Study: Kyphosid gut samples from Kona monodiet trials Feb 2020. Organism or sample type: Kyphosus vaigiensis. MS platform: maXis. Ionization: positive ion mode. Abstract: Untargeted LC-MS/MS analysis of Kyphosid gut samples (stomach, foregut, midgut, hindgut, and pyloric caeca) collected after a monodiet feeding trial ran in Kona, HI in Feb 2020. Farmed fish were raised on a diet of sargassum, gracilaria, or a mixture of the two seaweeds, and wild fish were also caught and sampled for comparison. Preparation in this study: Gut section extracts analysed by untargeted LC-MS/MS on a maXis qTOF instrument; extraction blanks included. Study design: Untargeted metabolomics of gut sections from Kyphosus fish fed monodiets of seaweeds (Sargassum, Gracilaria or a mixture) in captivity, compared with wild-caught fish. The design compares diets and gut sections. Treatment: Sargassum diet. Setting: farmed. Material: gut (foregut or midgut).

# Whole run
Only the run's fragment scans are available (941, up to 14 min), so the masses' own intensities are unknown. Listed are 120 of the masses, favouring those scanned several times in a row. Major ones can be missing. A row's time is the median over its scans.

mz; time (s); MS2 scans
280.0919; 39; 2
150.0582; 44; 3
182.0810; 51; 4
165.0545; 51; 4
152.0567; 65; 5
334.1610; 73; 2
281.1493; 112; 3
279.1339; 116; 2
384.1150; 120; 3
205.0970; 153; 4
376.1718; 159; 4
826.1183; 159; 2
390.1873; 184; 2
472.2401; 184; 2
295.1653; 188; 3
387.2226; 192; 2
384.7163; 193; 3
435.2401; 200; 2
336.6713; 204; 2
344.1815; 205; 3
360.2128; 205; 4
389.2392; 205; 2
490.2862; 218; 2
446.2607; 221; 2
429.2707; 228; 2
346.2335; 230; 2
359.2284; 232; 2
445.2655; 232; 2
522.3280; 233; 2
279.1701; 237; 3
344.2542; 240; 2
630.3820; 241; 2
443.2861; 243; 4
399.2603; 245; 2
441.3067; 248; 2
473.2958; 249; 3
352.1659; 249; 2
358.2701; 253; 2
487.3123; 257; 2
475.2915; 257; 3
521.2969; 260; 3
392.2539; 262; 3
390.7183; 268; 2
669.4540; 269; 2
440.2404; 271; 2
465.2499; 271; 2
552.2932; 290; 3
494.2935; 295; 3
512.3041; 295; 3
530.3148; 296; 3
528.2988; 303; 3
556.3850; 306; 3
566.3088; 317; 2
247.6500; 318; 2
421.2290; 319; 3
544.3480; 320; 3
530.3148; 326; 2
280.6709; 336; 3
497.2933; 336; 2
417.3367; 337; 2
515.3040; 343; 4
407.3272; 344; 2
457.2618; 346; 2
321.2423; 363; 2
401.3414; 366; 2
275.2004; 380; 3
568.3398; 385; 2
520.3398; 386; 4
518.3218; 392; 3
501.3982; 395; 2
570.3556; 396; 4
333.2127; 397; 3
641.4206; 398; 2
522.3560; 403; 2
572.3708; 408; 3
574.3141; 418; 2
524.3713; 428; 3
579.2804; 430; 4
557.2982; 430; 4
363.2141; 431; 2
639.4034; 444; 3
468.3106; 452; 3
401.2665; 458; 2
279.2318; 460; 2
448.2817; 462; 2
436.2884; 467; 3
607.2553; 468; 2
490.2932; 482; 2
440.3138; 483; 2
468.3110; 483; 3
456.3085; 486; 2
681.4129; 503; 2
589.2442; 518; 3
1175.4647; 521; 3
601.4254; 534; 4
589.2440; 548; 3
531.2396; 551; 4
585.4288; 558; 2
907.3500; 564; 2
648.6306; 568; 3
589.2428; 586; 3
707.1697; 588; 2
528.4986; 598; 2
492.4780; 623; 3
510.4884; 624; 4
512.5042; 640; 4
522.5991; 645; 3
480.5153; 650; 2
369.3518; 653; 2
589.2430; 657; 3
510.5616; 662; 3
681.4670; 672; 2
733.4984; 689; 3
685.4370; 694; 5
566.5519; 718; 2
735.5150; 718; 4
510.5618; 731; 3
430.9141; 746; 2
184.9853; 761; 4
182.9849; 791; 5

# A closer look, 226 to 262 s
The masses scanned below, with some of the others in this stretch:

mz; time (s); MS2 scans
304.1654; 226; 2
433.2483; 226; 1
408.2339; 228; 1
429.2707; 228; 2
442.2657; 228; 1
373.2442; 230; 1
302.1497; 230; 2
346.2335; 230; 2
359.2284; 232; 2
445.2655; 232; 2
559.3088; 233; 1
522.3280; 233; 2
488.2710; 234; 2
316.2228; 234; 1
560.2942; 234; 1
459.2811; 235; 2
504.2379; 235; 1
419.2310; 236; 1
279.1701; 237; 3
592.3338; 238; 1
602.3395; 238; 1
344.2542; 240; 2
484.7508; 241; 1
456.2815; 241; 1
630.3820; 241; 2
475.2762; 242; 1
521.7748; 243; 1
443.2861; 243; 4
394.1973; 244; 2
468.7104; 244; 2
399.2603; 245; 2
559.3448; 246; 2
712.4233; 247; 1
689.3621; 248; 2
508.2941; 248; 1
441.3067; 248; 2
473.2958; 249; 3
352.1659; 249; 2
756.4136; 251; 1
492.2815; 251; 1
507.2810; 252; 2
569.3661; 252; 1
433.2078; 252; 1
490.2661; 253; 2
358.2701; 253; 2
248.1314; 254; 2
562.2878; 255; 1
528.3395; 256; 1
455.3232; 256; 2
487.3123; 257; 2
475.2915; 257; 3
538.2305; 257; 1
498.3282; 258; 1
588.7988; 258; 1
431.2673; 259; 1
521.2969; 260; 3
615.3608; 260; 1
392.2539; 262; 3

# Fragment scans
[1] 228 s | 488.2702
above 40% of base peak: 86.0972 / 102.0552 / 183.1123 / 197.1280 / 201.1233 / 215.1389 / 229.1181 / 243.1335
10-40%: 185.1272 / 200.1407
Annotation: Best ion formula, uncertain: C21H38N5O8+. Confidence 0.69.

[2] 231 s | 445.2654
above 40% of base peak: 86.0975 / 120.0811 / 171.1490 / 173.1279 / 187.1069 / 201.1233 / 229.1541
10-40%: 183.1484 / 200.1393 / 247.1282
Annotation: Ion C20H37N4O7+, likely [M+H]+ of C20H36N4O7; structure open. A better scan would help confirm this. Confidence 0.89.

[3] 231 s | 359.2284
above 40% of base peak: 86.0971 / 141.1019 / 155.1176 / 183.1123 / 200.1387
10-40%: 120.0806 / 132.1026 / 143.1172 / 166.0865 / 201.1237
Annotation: [M+H]+ of C16H30N4O5; a weak lead is Asn-Leu-Ile, CCC(C)C(NC(=O)C(CC(C)C)NC(=O)C(N)CC(N)=O)C(=O)O or something close to it. Confidence 0.52. Class: Polypeptides.

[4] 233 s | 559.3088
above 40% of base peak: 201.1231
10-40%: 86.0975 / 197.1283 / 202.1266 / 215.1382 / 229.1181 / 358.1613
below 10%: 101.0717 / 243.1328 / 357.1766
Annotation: Best ion formula, uncertain: C24H43N6O9+. Confidence 0.65.

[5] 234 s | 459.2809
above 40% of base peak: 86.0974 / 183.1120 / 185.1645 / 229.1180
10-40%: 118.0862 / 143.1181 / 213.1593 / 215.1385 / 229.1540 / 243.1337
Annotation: Ion C21H39N4O7+, likely [M+H]+ of C21H38N4O7; structure open. Confidence 0.95.

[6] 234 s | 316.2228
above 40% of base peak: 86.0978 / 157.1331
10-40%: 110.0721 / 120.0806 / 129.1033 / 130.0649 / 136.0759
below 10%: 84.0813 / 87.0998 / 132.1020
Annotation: Ion C15H30N3O4+, likely [M+H]+ of C15H29N3O4; structure open. Confidence 0.91.
Ranked candidates for C15H29N3O4 [M+H]+: Ala-Ile-Ile, CCC(C)C(NC(=O)C(NC(=O)C(C)N)C(C)CC)C(=O)O (0.08); Ala-Ile-Leu, CCC(C)C(NC(=O)C(C)N)C(=O)NC(CC(C)C)C(=O)O (0.06); Ala-Leu-Ile, CCC(C)C(NC(=O)C(CC(C)C)NC(=O)C(C)N)C(=O)O (0.05); Ala-Leu-Leu, CC(C)CC(NC(=O)C(CC(C)C)NC(=O)C(C)N)C(=O)O (0.03); none of these (0.78)

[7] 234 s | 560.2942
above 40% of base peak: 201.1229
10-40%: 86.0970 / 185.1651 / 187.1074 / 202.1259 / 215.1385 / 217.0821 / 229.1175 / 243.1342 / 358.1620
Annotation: Ion C24H42N5O10+, likely [M+H]+ of C24H41N5O10; structure open. Confidence 0.92.

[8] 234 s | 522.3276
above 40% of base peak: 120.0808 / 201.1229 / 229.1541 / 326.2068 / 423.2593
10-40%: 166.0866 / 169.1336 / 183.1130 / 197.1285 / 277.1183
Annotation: Ion C26H44N5O6+, likely [M+H]+ of C26H43N5O6; structure open. Confidence 0.98. Class: Polypeptides.

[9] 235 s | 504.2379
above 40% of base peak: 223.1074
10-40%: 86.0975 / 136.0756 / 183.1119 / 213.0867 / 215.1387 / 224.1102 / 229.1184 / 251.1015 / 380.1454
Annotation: By mass alone: 136.0756 C8H10NO+. Often a marker: 136.0756 (tyrosine immonium); isomers are possible.

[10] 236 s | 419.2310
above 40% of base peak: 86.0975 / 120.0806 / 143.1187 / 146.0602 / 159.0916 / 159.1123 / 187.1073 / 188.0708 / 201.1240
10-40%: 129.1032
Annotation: Best ion formula, uncertain: C18H35N4O5S+. A better scan would help confirm this. Confidence 0.81.
Ranked candidates for C18H34N4O5S [M+H]+: CSCCC(NC(=O)C(C)N)C(=O)NC(C(=O)NC(C(=O)O)C(C)C)C(C)C (in silico) (0.10); none of these (0.90)

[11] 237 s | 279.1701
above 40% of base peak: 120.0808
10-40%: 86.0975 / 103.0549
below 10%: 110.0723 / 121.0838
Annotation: Ion formula C15H23N2O3+; adduct and structure open. Confidence 1.00. Class: Carboxylic acids and derivatives. Possibly formed in the source.

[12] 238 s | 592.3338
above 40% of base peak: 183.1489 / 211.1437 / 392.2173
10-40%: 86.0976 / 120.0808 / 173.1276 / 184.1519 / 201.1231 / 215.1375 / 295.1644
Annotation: [M+H]+ of C29H45N5O8; a weak lead is CC(C)CC(N)C(=O)NC(Cc1ccc(O)cc1)C(=O)N1CCCC1C(=O)NC(CC(C)C)C(=O)NC(CO)C(=O)O or something close to it. Confidence 0.52. Class: Polypeptides.

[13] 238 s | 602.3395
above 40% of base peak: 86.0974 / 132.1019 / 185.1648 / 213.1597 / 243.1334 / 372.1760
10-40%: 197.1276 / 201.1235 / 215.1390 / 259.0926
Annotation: Ion C27H48N5O10+, likely [M+H]+ of C27H47N5O10; structure open. Confidence 0.97.

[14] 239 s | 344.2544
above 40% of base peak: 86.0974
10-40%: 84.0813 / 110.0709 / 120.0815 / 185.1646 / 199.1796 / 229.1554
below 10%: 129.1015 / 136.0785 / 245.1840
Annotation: Ion C17H34N3O4+, likely [M+H]+ of C17H33N3O4; structure open. A better scan would help confirm this. Confidence 0.92.

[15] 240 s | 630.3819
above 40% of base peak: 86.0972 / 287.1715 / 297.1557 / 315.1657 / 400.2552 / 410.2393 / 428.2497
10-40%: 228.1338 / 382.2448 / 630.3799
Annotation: Ion C28H52N7O9+, likely [M+H]+ of C28H51N7O9; structure open. Confidence 0.96.

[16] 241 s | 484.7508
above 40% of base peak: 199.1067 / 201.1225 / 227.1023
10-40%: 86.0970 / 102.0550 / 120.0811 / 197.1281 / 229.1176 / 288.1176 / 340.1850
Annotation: By mass alone: 120.0811 C8H10N+, 102.0550 C4H8NO2+, 86.0970 C5H12N+. Often a marker: 120.0811 (phenylalanine immonium), 86.0970 (leucine or isoleucine immonium); isomers are possible.

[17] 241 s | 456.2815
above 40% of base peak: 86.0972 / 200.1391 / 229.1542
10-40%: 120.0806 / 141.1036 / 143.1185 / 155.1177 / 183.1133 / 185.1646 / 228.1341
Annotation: Ion C21H38N5O6+, likely [M+H]+ of C21H37N5O6; structure open. A better scan would help confirm this. Confidence 0.80.

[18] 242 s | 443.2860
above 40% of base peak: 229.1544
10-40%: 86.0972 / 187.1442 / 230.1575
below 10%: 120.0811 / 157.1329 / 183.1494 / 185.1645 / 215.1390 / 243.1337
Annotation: Ion C21H39N4O6+, likely [M+H]+ of C21H38N4O6; structure open. Confidence 0.96.

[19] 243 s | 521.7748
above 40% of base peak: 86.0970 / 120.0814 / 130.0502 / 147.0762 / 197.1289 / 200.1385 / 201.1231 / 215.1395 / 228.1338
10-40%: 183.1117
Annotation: By mass alone: 147.0762 C5H11N2O3+, 130.0502 C5H8NO3+, 120.0814 C8H10N+, 86.0970 C5H12N+. Often a marker: 120.0814 (phenylalanine immonium), 86.0970 (leucine or isoleucine immonium); isomers are possible.

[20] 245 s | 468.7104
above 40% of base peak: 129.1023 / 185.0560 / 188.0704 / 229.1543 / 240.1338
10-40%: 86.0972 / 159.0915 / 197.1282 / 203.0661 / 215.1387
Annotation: By mass alone: 159.0915 C10H11N2+, 129.1023 C6H13N2O+. Often a marker: 159.0915 (tryptophan immonium); isomers are possible.

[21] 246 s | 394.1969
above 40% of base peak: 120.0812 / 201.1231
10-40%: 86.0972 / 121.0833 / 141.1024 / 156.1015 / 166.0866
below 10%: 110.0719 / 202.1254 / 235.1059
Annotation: [M+H]+ of C19H27N3O6; a weak lead is Leu-Asp-Phe, CC(C)CC(N)C(=O)NC(CC(=O)O)C(=O)NC(Cc1ccccc1)C(=O)O or something close to it. Confidence 0.52.

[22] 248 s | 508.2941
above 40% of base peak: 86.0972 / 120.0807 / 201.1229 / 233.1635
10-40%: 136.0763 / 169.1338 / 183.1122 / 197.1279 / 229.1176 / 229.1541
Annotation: By mass alone: 169.1338 C9H17N2O+, 136.0763 C8H10NO+, 120.0807 C8H10N+. Often a marker: 136.0763 (tyrosine immonium), 120.0807 (phenylalanine immonium); isomers are possible.

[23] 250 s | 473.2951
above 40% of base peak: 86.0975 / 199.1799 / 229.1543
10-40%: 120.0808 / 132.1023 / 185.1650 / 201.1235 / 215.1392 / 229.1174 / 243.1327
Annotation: Ion C22H41N4O7+, likely [M+H]+ of C22H40N4O7; structure open. A better scan would help confirm this. Confidence 0.84.

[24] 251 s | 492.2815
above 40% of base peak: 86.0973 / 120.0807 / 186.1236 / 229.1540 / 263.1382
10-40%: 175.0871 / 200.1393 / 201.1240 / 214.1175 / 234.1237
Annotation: Ion C24H38N5O6+, likely [M+H]+ of C24H37N5O6; structure open. Confidence 0.74.

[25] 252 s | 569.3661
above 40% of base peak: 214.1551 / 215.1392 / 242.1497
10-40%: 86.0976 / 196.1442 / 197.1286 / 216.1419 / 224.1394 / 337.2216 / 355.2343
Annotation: Ion C27H49N6O7+, likely [M+H]+ of C27H48N6O7; structure open. Confidence 0.75.

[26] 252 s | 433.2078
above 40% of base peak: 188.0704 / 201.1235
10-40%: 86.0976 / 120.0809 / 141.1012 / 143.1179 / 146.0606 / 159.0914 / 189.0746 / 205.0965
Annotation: Ion C21H29N4O6+, likely [M+H]+ of C21H28N4O6; structure open. Confidence 0.86.
Ranked candidates for C21H28N4O6 [M+H]+: CC(C)CC(NC(=O)C(N)CC(=O)O)C(=O)NC(Cc1c[nH]c2ccccc12)C(=O)O (0.21); CCC(C)C(NC(=O)C(N)CC(=O)O)C(=O)NC(Cc1c[nH]c2ccccc12)C(=O)O (0.09); none of these (0.70)

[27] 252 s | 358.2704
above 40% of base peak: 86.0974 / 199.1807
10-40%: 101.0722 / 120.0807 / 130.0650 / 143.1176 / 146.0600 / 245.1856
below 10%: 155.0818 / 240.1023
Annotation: Ion C18H36N3O4+, likely [M+H]+ of C18H35N3O4; structure open. A better scan would help confirm this. Confidence 0.92.
Ranked candidates for C18H35N3O4 [M+H]+: Leu-leu-leu, CC(C)CC(N)C(=O)NC(CC(C)C)C(=O)NC(CC(C)C)C(=O)O (0.12); Leu-Leu-Ile, CCC(C)C(NC(=O)C(CC(C)C)NC(=O)C(N)CC(C)C)C(=O)O (0.03); Ile-Ile-Ile, CCC(C)C(N)C(=O)NC(C(=O)NC(C(=O)O)C(C)CC)C(C)CC (0.03); none of these (0.82)

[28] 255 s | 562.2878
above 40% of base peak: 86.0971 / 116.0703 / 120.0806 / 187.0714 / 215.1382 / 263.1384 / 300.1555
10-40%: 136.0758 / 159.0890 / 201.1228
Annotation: Ion C27H40N5O8+, likely [M+H]+ of C27H39N5O8; structure open. Confidence 0.97.
Ranked candidates for C27H39N5O8 [M+H]+: CC(C)CC(NC(=O)CNC(=O)C(N)CCC(=O)O)C(=O)NC(Cc1ccccc1)C(=O)N1CCCC1C(=O)O (in silico) (0.10); CCC(C)C(NC(=O)CNC(=O)C(N)CCC(=O)O)C(=O)NC(Cc1ccccc1)C(=O)N1CCCC1C(=O)O (in silico) (0.05); none of these (0.85)

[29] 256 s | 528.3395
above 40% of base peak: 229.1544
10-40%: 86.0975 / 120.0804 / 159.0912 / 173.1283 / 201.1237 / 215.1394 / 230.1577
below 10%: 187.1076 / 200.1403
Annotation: Ion C25H46N5O7+, likely [M+H]+ of C25H45N5O7; structure open. Confidence 0.96.

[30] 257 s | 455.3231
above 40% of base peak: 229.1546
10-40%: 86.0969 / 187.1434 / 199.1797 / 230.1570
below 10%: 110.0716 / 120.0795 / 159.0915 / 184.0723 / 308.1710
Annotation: Ion C23H43N4O5+, likely [M+H]+ of C23H42N4O5; structure open. Confidence 0.96. Class: Polypeptides.

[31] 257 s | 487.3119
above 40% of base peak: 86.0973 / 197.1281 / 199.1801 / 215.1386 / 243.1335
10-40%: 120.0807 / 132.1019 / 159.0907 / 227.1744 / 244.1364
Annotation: Ion C23H43N4O7+, likely [M+H]+ of C23H42N4O7; structure open. Confidence 0.95.

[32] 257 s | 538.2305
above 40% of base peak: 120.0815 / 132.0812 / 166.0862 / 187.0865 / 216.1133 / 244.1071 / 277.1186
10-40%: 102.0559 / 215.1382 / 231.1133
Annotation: Ion C27H32N5O7+, likely [M+H]+ of C27H31N5O7; structure open. Confidence 0.70.

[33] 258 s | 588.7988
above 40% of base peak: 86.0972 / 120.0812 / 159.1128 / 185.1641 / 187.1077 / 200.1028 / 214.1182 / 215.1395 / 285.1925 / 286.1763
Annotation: By mass alone: 159.1128 C7H15N2O2+, 120.0812 C8H10N+. Often a marker: 120.0812 (phenylalanine immonium); isomers are possible.

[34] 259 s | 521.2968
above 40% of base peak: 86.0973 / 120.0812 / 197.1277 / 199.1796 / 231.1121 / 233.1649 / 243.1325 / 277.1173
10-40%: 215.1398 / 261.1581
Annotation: Ion C26H41N4O7+, likely [M+H]+ of C26H40N4O7; structure open. Confidence 0.98.

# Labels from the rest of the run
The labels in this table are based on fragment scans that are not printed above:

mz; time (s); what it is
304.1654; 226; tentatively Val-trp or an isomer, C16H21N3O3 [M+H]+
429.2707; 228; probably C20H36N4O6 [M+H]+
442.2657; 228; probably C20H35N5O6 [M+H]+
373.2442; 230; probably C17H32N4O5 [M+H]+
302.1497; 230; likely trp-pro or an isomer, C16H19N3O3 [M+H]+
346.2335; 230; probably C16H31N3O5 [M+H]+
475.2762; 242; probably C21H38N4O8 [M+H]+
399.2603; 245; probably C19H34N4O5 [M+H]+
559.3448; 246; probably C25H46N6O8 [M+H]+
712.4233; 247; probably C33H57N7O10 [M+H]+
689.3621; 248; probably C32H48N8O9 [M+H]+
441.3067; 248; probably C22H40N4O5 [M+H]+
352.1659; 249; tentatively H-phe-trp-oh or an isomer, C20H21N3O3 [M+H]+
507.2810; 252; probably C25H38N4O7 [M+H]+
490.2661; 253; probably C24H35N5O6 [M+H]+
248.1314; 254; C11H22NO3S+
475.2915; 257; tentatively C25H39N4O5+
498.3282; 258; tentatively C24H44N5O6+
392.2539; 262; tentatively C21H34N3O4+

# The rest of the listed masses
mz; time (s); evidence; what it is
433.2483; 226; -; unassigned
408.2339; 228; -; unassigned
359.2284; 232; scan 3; tentatively Asn-Leu-Ile or an isomer, C16H30N4O5 [M+H]+
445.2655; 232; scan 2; probably C20H36N4O7 [M+H]+
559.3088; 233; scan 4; tentatively C24H43N6O9+
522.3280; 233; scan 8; probably C26H43N5O6 [M+H]+
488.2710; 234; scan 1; tentatively C21H38N5O8+
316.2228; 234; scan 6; probably C15H29N3O4 [M+H]+
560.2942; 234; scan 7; probably C24H41N5O10 [M+H]+
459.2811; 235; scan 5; probably C21H38N4O7 [M+H]+
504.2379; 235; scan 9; unassigned
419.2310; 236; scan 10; tentatively C18H35N4O5S+
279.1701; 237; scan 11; C15H23N2O3+
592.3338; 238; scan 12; tentatively CC(C)CC(N)C(=O)NC(Cc1ccc(O)cc1)C(=O)N1CCCC1C(=O)NC(CC(C)C)C(=O)NC(CO)C(=O)O or an isomer, C29H45N5O8 [M+H]+
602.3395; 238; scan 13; probably C27H47N5O10 [M+H]+
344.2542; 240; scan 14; probably C17H33N3O4 [M+H]+
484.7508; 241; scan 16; unassigned
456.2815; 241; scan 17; probably C21H37N5O6 [M+H]+
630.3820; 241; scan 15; probably C28H51N7O9 [M+H]+
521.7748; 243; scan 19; unassigned
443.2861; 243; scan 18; probably C21H38N4O6 [M+H]+
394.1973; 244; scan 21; tentatively Leu-Asp-Phe or an isomer, C19H27N3O6 [M+H]+
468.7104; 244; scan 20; unassigned
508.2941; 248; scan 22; unassigned
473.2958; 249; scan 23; probably C22H40N4O7 [M+H]+
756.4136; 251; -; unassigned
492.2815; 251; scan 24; probably C24H37N5O6 [M+H]+
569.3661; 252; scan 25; probably C27H48N6O7 [M+H]+
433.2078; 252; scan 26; probably C21H28N4O6 [M+H]+
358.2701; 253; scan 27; probably C18H35N3O4 [M+H]+
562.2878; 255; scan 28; probably C27H39N5O8 [M+H]+
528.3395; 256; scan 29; probably C25H45N5O7 [M+H]+
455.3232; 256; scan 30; probably C23H42N4O5 [M+H]+
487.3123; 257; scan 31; probably C23H42N4O7 [M+H]+
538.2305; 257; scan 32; probably C27H31N5O7 [M+H]+
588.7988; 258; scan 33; unassigned
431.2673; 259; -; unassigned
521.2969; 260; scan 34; probably C26H40N4O7 [M+H]+
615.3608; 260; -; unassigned